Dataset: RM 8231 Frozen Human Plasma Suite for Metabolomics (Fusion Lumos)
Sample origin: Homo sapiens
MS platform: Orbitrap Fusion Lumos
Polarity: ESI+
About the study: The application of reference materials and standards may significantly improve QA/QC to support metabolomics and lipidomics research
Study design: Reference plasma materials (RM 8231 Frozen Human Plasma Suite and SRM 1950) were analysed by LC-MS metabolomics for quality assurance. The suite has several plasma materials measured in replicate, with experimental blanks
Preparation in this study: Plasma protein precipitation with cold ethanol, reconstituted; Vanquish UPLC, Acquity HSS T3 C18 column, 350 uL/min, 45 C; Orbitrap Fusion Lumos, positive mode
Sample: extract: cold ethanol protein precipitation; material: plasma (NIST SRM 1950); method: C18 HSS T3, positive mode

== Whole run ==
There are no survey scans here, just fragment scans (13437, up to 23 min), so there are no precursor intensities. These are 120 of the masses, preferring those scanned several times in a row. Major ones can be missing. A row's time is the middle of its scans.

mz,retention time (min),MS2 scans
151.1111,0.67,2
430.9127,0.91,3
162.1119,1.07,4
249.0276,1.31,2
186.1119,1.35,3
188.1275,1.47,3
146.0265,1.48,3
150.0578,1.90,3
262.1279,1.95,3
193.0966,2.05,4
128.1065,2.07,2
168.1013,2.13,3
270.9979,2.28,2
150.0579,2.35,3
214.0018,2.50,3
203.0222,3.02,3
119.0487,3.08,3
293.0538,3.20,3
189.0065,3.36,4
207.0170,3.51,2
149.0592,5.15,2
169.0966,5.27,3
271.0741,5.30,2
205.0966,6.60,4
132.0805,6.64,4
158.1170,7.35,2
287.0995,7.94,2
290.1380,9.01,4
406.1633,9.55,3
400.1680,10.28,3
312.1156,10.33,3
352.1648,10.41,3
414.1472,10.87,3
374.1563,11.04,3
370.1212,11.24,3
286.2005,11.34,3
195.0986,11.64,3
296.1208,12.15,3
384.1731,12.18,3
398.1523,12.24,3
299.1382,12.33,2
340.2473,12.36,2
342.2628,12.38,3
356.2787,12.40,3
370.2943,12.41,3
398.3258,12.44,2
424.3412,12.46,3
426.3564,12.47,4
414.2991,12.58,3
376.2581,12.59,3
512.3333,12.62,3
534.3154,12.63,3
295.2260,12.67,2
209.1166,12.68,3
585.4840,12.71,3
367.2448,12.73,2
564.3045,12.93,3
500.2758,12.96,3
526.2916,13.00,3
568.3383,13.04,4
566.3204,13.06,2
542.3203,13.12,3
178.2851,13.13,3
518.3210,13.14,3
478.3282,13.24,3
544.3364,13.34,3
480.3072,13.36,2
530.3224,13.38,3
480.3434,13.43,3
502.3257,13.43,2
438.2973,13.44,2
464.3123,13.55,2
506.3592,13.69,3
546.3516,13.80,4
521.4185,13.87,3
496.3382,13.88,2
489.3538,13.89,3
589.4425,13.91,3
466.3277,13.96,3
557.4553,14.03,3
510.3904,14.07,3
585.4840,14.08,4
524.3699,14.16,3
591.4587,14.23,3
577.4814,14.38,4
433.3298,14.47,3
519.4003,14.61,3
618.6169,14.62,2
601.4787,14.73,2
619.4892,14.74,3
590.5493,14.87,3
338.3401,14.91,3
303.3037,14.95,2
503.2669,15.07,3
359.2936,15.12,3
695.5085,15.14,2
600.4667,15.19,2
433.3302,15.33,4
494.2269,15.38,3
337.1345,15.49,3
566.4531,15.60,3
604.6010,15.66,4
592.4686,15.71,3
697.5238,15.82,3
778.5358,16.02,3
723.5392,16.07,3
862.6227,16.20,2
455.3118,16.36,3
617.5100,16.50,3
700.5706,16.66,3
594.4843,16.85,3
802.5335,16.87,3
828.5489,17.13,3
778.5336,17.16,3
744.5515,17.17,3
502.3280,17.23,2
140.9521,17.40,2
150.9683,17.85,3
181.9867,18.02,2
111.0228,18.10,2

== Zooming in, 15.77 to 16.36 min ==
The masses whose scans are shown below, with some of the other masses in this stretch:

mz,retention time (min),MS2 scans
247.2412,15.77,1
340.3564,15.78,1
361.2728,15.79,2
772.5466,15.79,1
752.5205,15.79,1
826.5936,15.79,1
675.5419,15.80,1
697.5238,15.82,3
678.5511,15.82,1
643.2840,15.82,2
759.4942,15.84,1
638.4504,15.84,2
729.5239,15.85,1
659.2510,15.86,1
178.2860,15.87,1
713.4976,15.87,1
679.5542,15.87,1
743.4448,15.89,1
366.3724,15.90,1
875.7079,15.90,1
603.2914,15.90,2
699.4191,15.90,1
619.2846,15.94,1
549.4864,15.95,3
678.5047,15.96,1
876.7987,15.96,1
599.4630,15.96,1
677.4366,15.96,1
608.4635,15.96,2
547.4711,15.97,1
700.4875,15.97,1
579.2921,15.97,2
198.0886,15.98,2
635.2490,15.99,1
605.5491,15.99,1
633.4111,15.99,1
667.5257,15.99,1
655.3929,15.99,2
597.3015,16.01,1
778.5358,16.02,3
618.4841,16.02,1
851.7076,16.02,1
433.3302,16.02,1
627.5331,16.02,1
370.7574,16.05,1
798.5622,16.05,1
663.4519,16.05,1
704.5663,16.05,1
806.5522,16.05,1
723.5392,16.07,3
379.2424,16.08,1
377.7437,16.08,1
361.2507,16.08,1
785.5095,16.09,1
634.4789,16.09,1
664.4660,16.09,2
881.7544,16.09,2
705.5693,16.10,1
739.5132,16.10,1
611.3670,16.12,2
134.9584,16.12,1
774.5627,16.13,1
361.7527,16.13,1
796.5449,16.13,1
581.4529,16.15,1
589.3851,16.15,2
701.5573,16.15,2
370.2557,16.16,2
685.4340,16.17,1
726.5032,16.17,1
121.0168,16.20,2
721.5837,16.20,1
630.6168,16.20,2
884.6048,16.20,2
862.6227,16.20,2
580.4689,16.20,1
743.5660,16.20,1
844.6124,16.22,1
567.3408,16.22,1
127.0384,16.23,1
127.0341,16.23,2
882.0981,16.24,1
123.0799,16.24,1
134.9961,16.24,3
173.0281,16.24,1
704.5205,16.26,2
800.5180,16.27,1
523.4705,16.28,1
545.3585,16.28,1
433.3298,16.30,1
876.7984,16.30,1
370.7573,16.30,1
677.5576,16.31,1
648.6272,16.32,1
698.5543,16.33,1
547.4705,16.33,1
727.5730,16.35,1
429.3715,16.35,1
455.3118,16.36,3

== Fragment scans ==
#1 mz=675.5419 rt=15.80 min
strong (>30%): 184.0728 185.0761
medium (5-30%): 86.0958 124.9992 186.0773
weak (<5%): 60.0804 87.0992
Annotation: Level 3: SM 32:1;O2 | C37H75N2O6P | [M+H]+.
Peak formulas, by exact mass:
- 184.0728 C5H15NO4P+
- 124.9992 C2H6O4P+
- 86.0958 C5H12N+

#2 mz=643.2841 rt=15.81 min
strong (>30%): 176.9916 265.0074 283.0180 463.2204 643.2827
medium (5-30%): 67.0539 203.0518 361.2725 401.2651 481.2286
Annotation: [M+Na]+ of LPI 20:4, C29H49O12P. Estimated probability 0.92.
Peak formulas, by exact mass:
- 643.2827 precursor
- 481.2286 C23H39NaO7P+
- 463.2204 C23H37NaO6P+
- 361.2725 C23H37O3+
- 283.0180 C6H13NaO9P+
- 265.0074 C6H11NaO8P+
- 203.0518 C6H12NaO6+
- 176.9916 C3H7NaO5P+
- 67.0539 C5H7+

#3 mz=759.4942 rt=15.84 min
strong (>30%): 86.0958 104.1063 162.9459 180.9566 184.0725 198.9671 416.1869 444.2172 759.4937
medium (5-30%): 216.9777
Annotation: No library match. No confident formula. Low-mass fragments fit 104.1063 C5H14NO+, 86.0958 C5H12N+.

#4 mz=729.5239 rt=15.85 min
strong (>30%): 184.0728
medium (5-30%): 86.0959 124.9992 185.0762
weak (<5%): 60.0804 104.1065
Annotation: Likely the lipid PC 32:3 (C40H74NO8P, [M+H]+). What was isolated is the M+1 isotope of that ion. Estimated probability 0.84.

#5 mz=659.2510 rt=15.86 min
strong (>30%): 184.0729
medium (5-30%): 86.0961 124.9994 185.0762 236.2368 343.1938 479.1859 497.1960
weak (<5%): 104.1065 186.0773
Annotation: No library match. No confident formula. Mass differences fit C6H12O6 to 479.1859. Low-mass fragments fit 86.0961 C5H12N+.

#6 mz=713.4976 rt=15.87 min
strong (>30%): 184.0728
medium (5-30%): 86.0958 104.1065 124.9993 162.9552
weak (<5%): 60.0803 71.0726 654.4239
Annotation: Elutes with scan 1, and together they fit one molecule, C37H75N2O6P, as [M+H]+ there and [M+K]+ here. Likely the lipid SM 32:1;O2 (C37H75N2O6P, [M+K]+). Estimated probability 0.71.
Peak formulas, by exact mass:
- 162.9552 C2H5KO4P+
- 104.1065 C5H14NO+
- 86.0958 C5H12N+

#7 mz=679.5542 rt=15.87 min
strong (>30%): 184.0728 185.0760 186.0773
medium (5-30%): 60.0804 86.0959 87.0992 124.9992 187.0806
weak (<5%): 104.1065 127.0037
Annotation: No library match. No confident formula. Low-mass fragments fit 86.0959 C5H12N+, 60.0804 C3H10N+.

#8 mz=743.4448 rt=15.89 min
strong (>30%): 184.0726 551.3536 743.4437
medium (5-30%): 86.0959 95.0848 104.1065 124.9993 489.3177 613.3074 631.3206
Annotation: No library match. No confident formula. Low-mass fragments fit 104.1065 C5H14NO+, 95.0848 C7H11+, 86.0959 C5H12N+.

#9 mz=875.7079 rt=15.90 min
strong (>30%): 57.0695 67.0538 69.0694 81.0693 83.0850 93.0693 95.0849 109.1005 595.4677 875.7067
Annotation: Best ion formula, uncertain: C55H96NaO6+.
Peak formulas, by exact mass:
- 875.7067 precursor
- 109.1005 C8H13+
- 95.0849 C7H11+
- 93.0693 C7H9+
- 83.0850 C6H11+
- 81.0693 C6H9+
- 69.0694 C5H9+
- 67.0538 C5H7+
- 57.0695 C4H9+

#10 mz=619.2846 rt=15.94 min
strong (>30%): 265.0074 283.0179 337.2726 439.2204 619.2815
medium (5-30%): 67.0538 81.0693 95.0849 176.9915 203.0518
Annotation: Ion C27H49NaO12P+, likely [M+Na]+ of C27H49O12P; structure open. Estimated probability 0.98. Likely class: Glycerophospholipids.
Peak formulas, by exact mass:
- 619.2815 precursor
- 439.2204 C21H37NaO6P+
- 337.2726 C21H37O3+
- 283.0179 C6H13NaO9P+
- 265.0074 C6H11NaO8P+
- 203.0518 C6H12NaO6+
- 176.9915 C3H7NaO5P+
- 95.0849 C7H11+
- 81.0693 C6H9+
- 67.0538 C5H7+

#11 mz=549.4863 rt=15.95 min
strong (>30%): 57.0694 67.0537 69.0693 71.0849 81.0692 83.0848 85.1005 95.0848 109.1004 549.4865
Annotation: The ion is C35H65O4+. Estimated probability 1.00. Likely class: Glycerolipids.
Peak formulas, by exact mass:
- 549.4865 precursor
- 109.1004 C8H13+
- 95.0848 C7H11+
- 85.1005 C6H13+
- 83.0848 C6H11+
- 81.0692 C6H9+
- 71.0849 C5H11+
- 69.0693 C5H9+
- 67.0537 C5H7+
- 57.0694 C4H9+

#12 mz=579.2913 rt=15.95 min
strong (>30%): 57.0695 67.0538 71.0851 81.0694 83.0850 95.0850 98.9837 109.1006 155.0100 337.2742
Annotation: Appears at about the same time as scan 10, and the two masses fit one molecule, C27H49O12P, as [M+Na]+ there and [M+H-H2O]+ here. So this ion is probably C27H48O11P+.
Peak formulas, by exact mass:
- 155.0100 C3H8O5P+
- 109.1006 C8H13+
- 98.9837 H4O4P+
- 95.0850 C7H11+
- 83.0850 C6H11+
- 81.0694 C6H9+
- 71.0851 C5H11+
- 67.0538 C5H7+
- 57.0695 C4H9+

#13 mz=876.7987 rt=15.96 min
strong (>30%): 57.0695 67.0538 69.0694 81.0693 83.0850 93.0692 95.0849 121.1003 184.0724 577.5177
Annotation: [M+NH4]+ of TG 52:2, C55H102O6 (rule-based lipid annotation). Sum composition; the individual chains are not resolved.
Peak formulas, by exact mass:
- 121.1003 C9H13+
- 95.0849 C7H11+
- 93.0692 C7H9+
- 83.0850 C6H11+
- 81.0693 C6H9+
- 69.0694 C5H9+
- 67.0538 C5H7+
- 57.0695 C4H9+

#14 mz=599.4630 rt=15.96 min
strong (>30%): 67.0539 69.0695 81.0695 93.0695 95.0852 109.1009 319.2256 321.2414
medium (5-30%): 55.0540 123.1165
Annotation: Best ion formula, uncertain: C36H64NaO5+.
Peak formulas, by exact mass:
- 321.2414 C20H33O3+
- 319.2256 C20H31O3+
- 123.1165 C9H15+
- 109.1009 C8H13+
- 95.0852 C7H11+
- 93.0695 C7H9+
- 81.0695 C6H9+
- 69.0695 C5H9+
- 67.0539 C5H7+
- 55.0540 C4H7+

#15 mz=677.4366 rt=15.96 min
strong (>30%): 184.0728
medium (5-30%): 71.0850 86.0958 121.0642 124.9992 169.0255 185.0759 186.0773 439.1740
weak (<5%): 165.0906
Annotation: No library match. No confident formula. Low-mass fragments fit 121.0642 C8H9O+, 86.0958 C5H12N+, 71.0850 C5H11+.

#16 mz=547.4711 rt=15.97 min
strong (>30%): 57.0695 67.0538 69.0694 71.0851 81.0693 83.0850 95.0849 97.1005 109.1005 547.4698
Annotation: The ion is C35H63O4+. Estimated probability 0.99.
Peak formulas, by exact mass:
- 547.4698 precursor
- 109.1005 C8H13+
- 97.1005 C7H13+
- 95.0849 C7H11+
- 83.0850 C6H11+
- 81.0693 C6H9+
- 71.0851 C5H11+
- 69.0694 C5H9+
- 67.0538 C5H7+
- 57.0695 C4H9+

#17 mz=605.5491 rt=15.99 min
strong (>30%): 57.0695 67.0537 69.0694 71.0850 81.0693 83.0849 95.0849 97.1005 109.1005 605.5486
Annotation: Ion C39H73O4+, likely [M+H-H2O]+ of C39H74O5; structure open. Estimated probability 0.95. Likely class: Glycerolipids.
Peak formulas, by exact mass:
- 605.5486 precursor
- 109.1005 C8H13+
- 97.1005 C7H13+
- 95.0849 C7H11+
- 83.0849 C6H11+
- 81.0693 C6H9+
- 71.0850 C5H11+
- 69.0694 C5H9+
- 67.0537 C5H7+
- 57.0695 C4H9+

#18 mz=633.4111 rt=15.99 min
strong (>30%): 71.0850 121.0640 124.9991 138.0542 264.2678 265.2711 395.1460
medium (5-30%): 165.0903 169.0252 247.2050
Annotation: Ion C33H62O9P+, likely [M+H]+ of C33H61O9P; structure open. Estimated probability 0.80.
Peak formulas, by exact mass:
- 247.2050 C17H27O+
- 169.0252 C4H10O5P+
- 165.0903 C10H13O2+
- 124.9991 C2H6O4P+
- 121.0640 C8H9O+
- 71.0850 C5H11+

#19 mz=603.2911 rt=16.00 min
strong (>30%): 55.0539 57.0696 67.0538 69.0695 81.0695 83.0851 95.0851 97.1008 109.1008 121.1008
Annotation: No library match. Formula candidates: C29H48O11P+, score 0.64; C34H44NaO8+, score 0.27. Top candidate: [M+H]+ of C29H47O11P. Assuming C29H48O11P+: assigned product ions: 121.1008 C9H13+, 109.1008 C8H13+, 97.1008 C7H13+, 95.0851 C7H11+, 83.0851 C6H11+, 81.0695 C6H9+, 69.0695 C5H9+, 67.0538 C5H7+, 57.0696 C4H9+, 55.0539 C4H7+.

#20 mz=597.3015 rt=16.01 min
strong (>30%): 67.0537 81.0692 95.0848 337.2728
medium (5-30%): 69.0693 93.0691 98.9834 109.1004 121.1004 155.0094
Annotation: Appears at about the same time as scan 10, and the two masses fit one molecule, C27H49O12P, as [M+Na]+ there and [M+H]+ here. That would make the ion C27H50O12P+.
Peak formulas, by exact mass:
- 155.0094 C3H8O5P+
- 121.1004 C9H13+
- 109.1004 C8H13+
- 98.9834 H4O4P+
- 95.0848 C7H11+
- 93.0691 C7H9+
- 81.0692 C6H9+
- 69.0693 C5H9+
- 67.0537 C5H7+

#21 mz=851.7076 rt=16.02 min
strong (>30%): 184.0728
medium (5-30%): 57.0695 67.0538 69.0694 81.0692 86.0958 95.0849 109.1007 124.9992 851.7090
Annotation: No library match. No confident formula. Low-mass fragments fit 109.1007 C8H13+, 95.0849 C7H11+, 86.0958 C5H12N+, 81.0692 C6H9+, 69.0694 C5H9+, 67.0538 C5H7+, 57.0695 C4H9+.

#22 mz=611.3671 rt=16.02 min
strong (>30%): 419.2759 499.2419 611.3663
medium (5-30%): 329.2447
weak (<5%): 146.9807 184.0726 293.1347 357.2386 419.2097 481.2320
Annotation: Ion C31H57NaO8P+, likely [M+Na]+ of C31H57O8P; structure open. Another ion of the same compound would help confirm this. Estimated probability 0.76.
Peak formulas, by exact mass:
- 611.3663 precursor
- 419.2759 C25H39O5+
- 329.2447 C22H33O2+

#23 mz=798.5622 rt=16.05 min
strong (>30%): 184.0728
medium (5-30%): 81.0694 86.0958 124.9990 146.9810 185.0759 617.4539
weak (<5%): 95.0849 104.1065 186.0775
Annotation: Likely the lipid PC 36:4;O (C44H80NO9P, [M+H]+). This scan alone may not settle the call. Estimated probability 0.89.
Peak formulas, by exact mass:
- 617.4539 C41H61O4+
- 184.0728 C5H15NO4P+
- 124.9990 C2H6O4P+
- 104.1065 C5H14NO+
- 95.0849 C7H11+
- 86.0958 C5H12N+
- 81.0694 C6H9+

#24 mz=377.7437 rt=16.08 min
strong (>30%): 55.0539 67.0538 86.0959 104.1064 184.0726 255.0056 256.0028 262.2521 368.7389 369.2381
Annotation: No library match. No confident formula. Low-mass fragments fit 104.1064 C5H14NO+, 86.0959 C5H12N+, 67.0538 C5H7+, 55.0539 C4H7+.

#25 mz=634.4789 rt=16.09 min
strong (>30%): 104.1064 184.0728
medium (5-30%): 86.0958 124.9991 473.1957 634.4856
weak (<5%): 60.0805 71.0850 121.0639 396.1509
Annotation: Ion C34H69NO7P+, likely [M+H]+ of C34H68NO7P; structure open. Estimated probability 0.96. Likely class: Glycerophospholipids.
Peak formulas, by exact mass:
- 184.0728 C5H15NO4P+
- 124.9991 C2H6O4P+
- 121.0639 C8H9O+
- 104.1064 C5H14NO+
- 86.0958 C5H12N+

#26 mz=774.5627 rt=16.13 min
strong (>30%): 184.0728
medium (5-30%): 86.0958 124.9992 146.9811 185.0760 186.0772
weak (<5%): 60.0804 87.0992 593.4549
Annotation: The ion is C42H81NO9P+. Estimated probability 0.95.
Peak formulas, by exact mass:
- 184.0728 C5H15NO4P+
- 124.9992 C2H6O4P+
- 86.0958 C5H12N+

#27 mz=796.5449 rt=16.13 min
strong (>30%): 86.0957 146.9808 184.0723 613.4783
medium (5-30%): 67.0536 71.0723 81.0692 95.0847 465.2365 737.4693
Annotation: Likely the lipid PC 34:2;O (C42H80NO9P, [M+Na]+). Estimated probability 0.80.
Peak formulas, by exact mass:
- 737.4693 C39H71NaO9P+
- 146.9808 C2H5NaO4P+
- 95.0847 C7H11+
- 86.0957 C5H12N+
- 81.0692 C6H9+
- 67.0536 C5H7+

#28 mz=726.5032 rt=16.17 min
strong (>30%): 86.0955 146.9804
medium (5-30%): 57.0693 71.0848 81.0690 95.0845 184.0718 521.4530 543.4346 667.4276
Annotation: [M+Na]+ of PC 30:1, C38H74NO8P. Estimated probability 0.93.
Peak formulas, by exact mass:
- 667.4276 C35H65NaO8P+
- 543.4346 C33H60NaO4+
- 521.4530 C33H61O4+
- 146.9804 C2H5NaO4P+
- 95.0845 C7H11+
- 86.0955 C5H12N+
- 81.0690 C6H9+
- 71.0848 C5H11+
- 57.0693 C4H9+

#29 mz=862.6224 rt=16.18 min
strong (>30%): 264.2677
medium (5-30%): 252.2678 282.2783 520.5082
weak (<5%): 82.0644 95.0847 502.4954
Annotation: [M+H]+ of C46H87NO13. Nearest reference: Hex2Cer 18:1;O2/16:0; the fit is partial. Double-bond positions are not determined.
Peak formulas, by exact mass:
- 502.4954 C34H64NO+
- 282.2783 C18H36NO+
- 264.2677 C18H34N+
- 252.2678 C17H34N+
- 95.0847 C7H11+
- 82.0644 C5H8N+

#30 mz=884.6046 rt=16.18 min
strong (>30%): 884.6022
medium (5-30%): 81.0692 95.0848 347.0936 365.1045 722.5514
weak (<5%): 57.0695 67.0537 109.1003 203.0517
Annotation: Appears at about the same time as scan 29, and the two masses fit one molecule, C46H87NO13, as [M+H]+ there and [M+Na]+ here. The ion is then C46H87NNaO13+.
Peak formulas, by exact mass:
- 884.6022 precursor
- 365.1045 C14H21O11+
- 347.0936 C12H20NaO10+
- 203.0517 C6H12NaO6+
- 109.1003 C8H13+
- 95.0848 C7H11+
- 81.0692 C6H9+
- 67.0537 C5H7+
- 57.0695 C4H9+

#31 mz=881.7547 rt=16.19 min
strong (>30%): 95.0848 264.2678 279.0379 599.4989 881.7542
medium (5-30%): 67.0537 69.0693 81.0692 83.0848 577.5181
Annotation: The ion is C55H102NaO6+. Estimated probability 0.92. Likely class: Glycerolipids. This scan alone may not settle the call.
Peak formulas, by exact mass:
- 881.7542 precursor
- 95.0848 C7H11+
- 83.0848 C6H11+
- 81.0692 C6H9+
- 69.0693 C5H9+
- 67.0537 C5H7+

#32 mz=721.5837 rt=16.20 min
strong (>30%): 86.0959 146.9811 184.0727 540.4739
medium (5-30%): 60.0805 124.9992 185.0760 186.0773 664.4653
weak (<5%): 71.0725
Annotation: Best ion formula, uncertain: C39H82N2O7P+. Estimated probability 0.61.
Peak formulas, by exact mass:
- 540.4739 C36H62NO2+
- 184.0727 C5H15NO4P+
- 124.9992 C2H6O4P+
- 86.0959 C5H12N+
- 60.0805 C3H10N+

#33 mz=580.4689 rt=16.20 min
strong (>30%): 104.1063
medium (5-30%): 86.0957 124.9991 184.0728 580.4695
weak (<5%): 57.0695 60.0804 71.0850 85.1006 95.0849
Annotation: Ion C31H67NO6P+, likely [M+H]+ of C31H66NO6P; structure open. Estimated probability 0.97. Likely class: Glycerophospholipids.
Peak formulas, by exact mass:
- 580.4695 precursor
- 184.0728 C5H15NO4P+
- 124.9991 C2H6O4P+
- 104.1063 C5H14NO+
- 86.0957 C5H12N+
- 71.0850 C5H11+
- 60.0804 C3H10N+
- 57.0695 C4H9+

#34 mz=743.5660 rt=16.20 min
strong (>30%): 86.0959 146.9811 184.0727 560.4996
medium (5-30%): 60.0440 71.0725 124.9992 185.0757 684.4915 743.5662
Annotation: The ion is C39H81N2NaO7P+. Estimated probability 0.95.
Peak formulas, by exact mass:
- 743.5662 precursor
- 684.4915 C36H72NNaO7P+
- 146.9811 C2H5NaO4P+
- 86.0959 C5H12N+
- 60.0440 C2H6NO+

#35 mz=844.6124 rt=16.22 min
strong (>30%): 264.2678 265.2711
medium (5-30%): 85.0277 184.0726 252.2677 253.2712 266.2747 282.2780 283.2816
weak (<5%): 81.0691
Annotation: A weak lead: Hex2Cer 34:1;O2, C46H87NO13, [M+H-H2O]+. Estimated probability 0.54.
Peak formulas, by exact mass:
- 282.2780 C18H36NO+
- 264.2678 C18H34N+
- 252.2677 C17H34N+
- 85.0277 C4H5O2+
- 81.0691 C6H9+

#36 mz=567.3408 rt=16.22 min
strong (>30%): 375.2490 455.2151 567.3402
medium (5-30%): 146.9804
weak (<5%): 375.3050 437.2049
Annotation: Ion C29H53NaO7P+, likely [M+Na]+ of C29H53O7P; structure open. Another ion of the same compound would help confirm this. Estimated probability 0.91.
Peak formulas, by exact mass:
- 567.3402 precursor
- 455.2151 C21H37NaO7P+
- 375.2490 C21H36NaO4+
- 146.9804 C2H5NaO4P+

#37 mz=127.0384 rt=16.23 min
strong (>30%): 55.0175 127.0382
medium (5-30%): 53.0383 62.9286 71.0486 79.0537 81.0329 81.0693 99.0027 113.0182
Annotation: The ion is C6H7O3+. This scan alone may not settle the call.

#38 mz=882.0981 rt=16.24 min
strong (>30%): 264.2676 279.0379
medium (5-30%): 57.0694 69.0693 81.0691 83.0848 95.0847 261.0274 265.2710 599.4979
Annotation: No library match. No confident formula. Low-mass fragments fit 95.0847 C7H11+, 83.0848 C6H11+, 81.0691 C6H9+, 69.0693 C5H9+, 57.0694 C4H9+.

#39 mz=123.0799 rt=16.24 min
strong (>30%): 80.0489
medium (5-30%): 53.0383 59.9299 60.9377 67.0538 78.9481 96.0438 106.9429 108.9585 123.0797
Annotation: Best ion formula, uncertain: C8H11O+. This scan alone may not settle the call. Much of the strong signal is not assigned to this ion.

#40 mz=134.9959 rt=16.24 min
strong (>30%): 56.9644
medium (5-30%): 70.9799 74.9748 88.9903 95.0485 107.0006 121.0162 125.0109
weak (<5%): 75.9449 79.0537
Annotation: Probably not a sample metabolite as such: calcium adduct ion, CaC2H7O4+. Estimated probability 0.93.

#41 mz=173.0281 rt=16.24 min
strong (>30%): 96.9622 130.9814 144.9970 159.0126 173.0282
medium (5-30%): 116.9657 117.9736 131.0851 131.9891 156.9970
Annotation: Likely inorganic or metal-containing ion. This scan alone may not settle the call. Estimated probability 0.78.

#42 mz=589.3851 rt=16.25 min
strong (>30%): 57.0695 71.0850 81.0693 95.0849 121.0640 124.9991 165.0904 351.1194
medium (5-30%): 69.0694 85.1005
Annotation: This mass peaks at the same time as that of scan 22, and together they fit one molecule, C31H57O8P, as [M+Na]+ there and [M+H]+ here. So this ion is probably C31H58O8P+.
Peak formulas, by exact mass:
- 351.1194 C14H24O8P+
- 165.0904 C10H13O2+
- 124.9991 C2H6O4P+
- 121.0640 C8H9O+
- 95.0849 C7H11+
- 85.1005 C6H13+
- 81.0693 C6H9+
- 71.0850 C5H11+
- 69.0694 C5H9+
- 57.0695 C4H9+

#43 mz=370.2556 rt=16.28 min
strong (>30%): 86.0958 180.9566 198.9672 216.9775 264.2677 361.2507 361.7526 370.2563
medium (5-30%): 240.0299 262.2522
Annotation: Best ion formula, uncertain: C20H36NO5+. Much of the strong signal is not assigned to this ion.

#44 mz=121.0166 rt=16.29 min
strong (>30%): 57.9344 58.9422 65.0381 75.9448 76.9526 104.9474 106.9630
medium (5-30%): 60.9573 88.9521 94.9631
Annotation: Likely inorganic or metal-containing ion. Estimated probability 0.80.

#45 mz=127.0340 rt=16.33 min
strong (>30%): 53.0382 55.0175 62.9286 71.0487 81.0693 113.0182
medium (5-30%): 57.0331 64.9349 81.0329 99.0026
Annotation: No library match. No confident formula. Mass differences fit C2H4 to 99.0026. Low-mass fragments fit 53.0382 C4H5+.

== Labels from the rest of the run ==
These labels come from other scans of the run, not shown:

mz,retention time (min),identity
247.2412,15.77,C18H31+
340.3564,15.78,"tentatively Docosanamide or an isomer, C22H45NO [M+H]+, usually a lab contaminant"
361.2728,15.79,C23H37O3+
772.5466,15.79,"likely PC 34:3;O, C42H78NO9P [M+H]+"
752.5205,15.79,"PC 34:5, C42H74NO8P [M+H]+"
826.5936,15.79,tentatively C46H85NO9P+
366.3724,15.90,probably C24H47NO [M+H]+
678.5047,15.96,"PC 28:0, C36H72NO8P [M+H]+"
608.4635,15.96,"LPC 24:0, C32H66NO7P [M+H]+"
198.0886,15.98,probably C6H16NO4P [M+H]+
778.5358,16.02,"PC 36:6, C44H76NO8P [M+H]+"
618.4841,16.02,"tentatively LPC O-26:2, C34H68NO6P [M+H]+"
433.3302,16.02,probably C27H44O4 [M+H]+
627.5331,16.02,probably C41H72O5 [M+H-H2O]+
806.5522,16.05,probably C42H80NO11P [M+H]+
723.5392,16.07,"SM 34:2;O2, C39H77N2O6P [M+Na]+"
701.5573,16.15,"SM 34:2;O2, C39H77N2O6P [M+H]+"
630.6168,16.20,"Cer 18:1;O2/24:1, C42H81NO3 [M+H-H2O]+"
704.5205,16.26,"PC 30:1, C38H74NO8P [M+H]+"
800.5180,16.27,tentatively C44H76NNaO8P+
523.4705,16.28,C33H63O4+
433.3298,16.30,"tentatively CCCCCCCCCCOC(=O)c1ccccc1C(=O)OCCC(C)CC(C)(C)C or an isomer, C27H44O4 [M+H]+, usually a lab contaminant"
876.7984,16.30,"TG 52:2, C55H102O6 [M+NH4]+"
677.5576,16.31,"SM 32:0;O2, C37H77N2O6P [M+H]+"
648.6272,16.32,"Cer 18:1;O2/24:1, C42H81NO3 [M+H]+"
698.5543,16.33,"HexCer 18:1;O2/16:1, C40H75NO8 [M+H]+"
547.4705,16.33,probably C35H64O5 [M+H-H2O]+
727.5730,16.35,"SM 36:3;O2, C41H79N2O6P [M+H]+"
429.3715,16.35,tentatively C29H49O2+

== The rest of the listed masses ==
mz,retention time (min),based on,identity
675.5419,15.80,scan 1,"SM 32:1;O2, C37H75N2O6P [M+H]+"
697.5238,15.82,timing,probably [M+Na]+ of the molecule that gives 675.5419 (SM 32:1;O2)
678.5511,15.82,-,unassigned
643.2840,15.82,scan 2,"LPI 20:4, C29H49O12P [M+Na]+"
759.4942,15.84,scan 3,unassigned
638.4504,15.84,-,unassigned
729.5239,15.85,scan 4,perhaps an isotope peak of C40H75NO8P+
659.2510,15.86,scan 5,unassigned
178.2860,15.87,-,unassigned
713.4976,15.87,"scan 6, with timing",probably [M+K]+ of the molecule that gives 675.5419 (SM 32:1;O2)
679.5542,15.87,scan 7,unassigned
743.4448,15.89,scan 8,unassigned
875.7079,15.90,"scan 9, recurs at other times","tentatively C55H96NaO6+ (perhaps background, or a peak's tail)"
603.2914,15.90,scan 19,unassigned
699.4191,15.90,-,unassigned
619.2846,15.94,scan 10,probably C27H49O12P [M+Na]+
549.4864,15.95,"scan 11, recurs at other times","C35H65O4+ (perhaps background, or a peak's tail)"
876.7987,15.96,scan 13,"TG 52:2, C55H102O6 [M+NH4]+"
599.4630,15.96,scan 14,tentatively C36H64NaO5+
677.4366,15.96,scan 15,unassigned
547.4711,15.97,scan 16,C35H63O4+
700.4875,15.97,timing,probably [M+Na]+ of the molecule that gives 678.5047 (PC 28:0)
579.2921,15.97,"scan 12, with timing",probably [M+H-H2O]+ of the molecule that gives 619.2846 (C27H49O12P)
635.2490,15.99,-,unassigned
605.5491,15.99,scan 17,probably C39H74O5 [M+H-H2O]+
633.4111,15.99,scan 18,probably C33H61O9P [M+H]+
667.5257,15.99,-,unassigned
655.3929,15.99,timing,probably [M+Na]+ of the molecule that gives 633.4111 (C33H61O9P)
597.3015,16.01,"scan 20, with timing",probably [M+H]+ of the molecule that gives 619.2846 (C27H49O12P)
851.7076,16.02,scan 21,unassigned
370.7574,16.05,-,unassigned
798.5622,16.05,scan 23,"likely PC 36:4;O, C44H80NO9P [M+H]+"
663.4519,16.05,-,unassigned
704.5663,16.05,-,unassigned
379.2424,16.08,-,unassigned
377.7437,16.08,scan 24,unassigned
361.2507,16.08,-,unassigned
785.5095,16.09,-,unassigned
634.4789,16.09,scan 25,probably C34H68NO7P [M+H]+
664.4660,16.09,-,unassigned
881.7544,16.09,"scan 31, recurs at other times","probably C55H102NaO6+ (perhaps background, or a peak's tail)"
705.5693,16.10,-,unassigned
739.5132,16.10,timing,probably [M+K]+ of the molecule that gives 701.5573 (SM 34:2;O2)
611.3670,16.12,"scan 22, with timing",probably [M+Na]+ of the molecule that gives 589.3851 (C31H57O8P)
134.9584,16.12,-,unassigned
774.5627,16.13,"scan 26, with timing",probably [M+H]+ of the molecule that gives 796.5449 (likely PC 34:2;O)
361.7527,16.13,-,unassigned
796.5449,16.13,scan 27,"likely PC 34:2;O, C42H80NO9P [M+Na]+"
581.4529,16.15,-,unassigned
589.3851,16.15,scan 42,probably C31H57O8P [M+H]+
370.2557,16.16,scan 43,tentatively C20H36NO5+ (the spectrum may be mixed)
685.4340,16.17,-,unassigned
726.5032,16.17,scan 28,"PC 30:1, C38H74NO8P [M+Na]+"
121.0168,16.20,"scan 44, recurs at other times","probably an inorganic or metal-containing ion (perhaps background, or a peak's tail)"
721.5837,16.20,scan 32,tentatively C39H82N2O7P+
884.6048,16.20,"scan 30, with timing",probably [M+Na]+ of the molecule that gives 862.6227 (tentatively Hex2Cer 18:1;O2/16:0 or an isomer)
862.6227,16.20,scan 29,"tentatively Hex2Cer 18:1;O2/16:0 or an isomer, C46H87NO13 [M+H]+"
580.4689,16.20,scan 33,probably C31H66NO6P [M+H]+
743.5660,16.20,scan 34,C39H81N2NaO7P+
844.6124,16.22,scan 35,"tentatively Hex2Cer 34:1;O2, C46H87NO13 [M+H-H2O]+"
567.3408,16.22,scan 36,probably C29H53O7P [M+Na]+
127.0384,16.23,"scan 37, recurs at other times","probably C6H7O3+ (perhaps background, or a peak's tail)"
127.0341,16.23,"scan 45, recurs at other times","unassigned (perhaps background, or a peak's tail)"
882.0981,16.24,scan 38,unassigned
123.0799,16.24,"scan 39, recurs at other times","tentatively C8H11O+ (the spectrum may be mixed) (perhaps background, or a peak's tail)"
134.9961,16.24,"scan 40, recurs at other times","probably a calcium adduct ion (perhaps background, or a peak's tail)"
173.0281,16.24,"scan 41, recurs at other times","probably an inorganic or metal-containing ion (perhaps background, or a peak's tail)"
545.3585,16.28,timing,probably [M+H]+ of the molecule that gives 567.3408 (C29H53O7P)
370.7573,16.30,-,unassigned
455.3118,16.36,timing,"probably [M+Na]+ of the molecule that gives 433.3298 (C27H44O4), usually a lab contaminant"

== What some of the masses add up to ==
- At 15.80 min, 3 masses probably come from one molecule, SM 32:1;O2 (C37H75N2O6P): 675.5419 [M+H]+, 697.5238 [M+Na]+ and 713.4976 [M+K]+.
- At 15.94 min, 3 masses probably come from one molecule, C27H49O12P: 619.2846 [M+Na]+, 597.3015 [M+H]+ and 579.2921 [M+H-H2O]+.
- At 15.96 min, 2 masses probably come from one molecule, PC 28:0 (C36H72NO8P): 678.5047 [M+H]+ and 700.4875 [M+Na]+.
- At 15.99 min, 2 masses probably come from one molecule, C33H61O9P: 633.4111 [M+H]+ and 655.3929 [M+Na]+.
- At 16.13 min, 2 masses probably come from one molecule, likely PC 34:2;O (C42H80NO9P): 796.5449 [M+Na]+ and 774.5627 [M+H]+.
- At 16.15 min, 2 masses probably come from one molecule, C31H57O8P: 589.3851 [M+H]+ and 611.3670 [M+Na]+.
- At 16.15 min, 2 masses probably come from one molecule, SM 34:2;O2 (C39H77N2O6P): 701.5573 [M+H]+ and 739.5132 [M+K]+.
- At 16.20 min, 2 masses probably come from one molecule, tentatively Hex2Cer 18:1;O2/16:0 or an isomer (C46H87NO13): 862.6227 [M+H]+ and 884.6048 [M+Na]+.
- At 16.22 min, 2 masses probably come from one molecule, C29H53O7P: 567.3408 [M+Na]+ and 545.3585 [M+H]+.
- At 16.30 min, 2 masses probably come from one molecule, tentatively CCCCCCCCCCOC(=O)c1ccccc1C(=O)OCCC(C)CC(C)(C)C or an isomer (C27H44O4), usually a lab contaminant: 433.3298 [M+H]+ and 455.3118 [M+Na]+.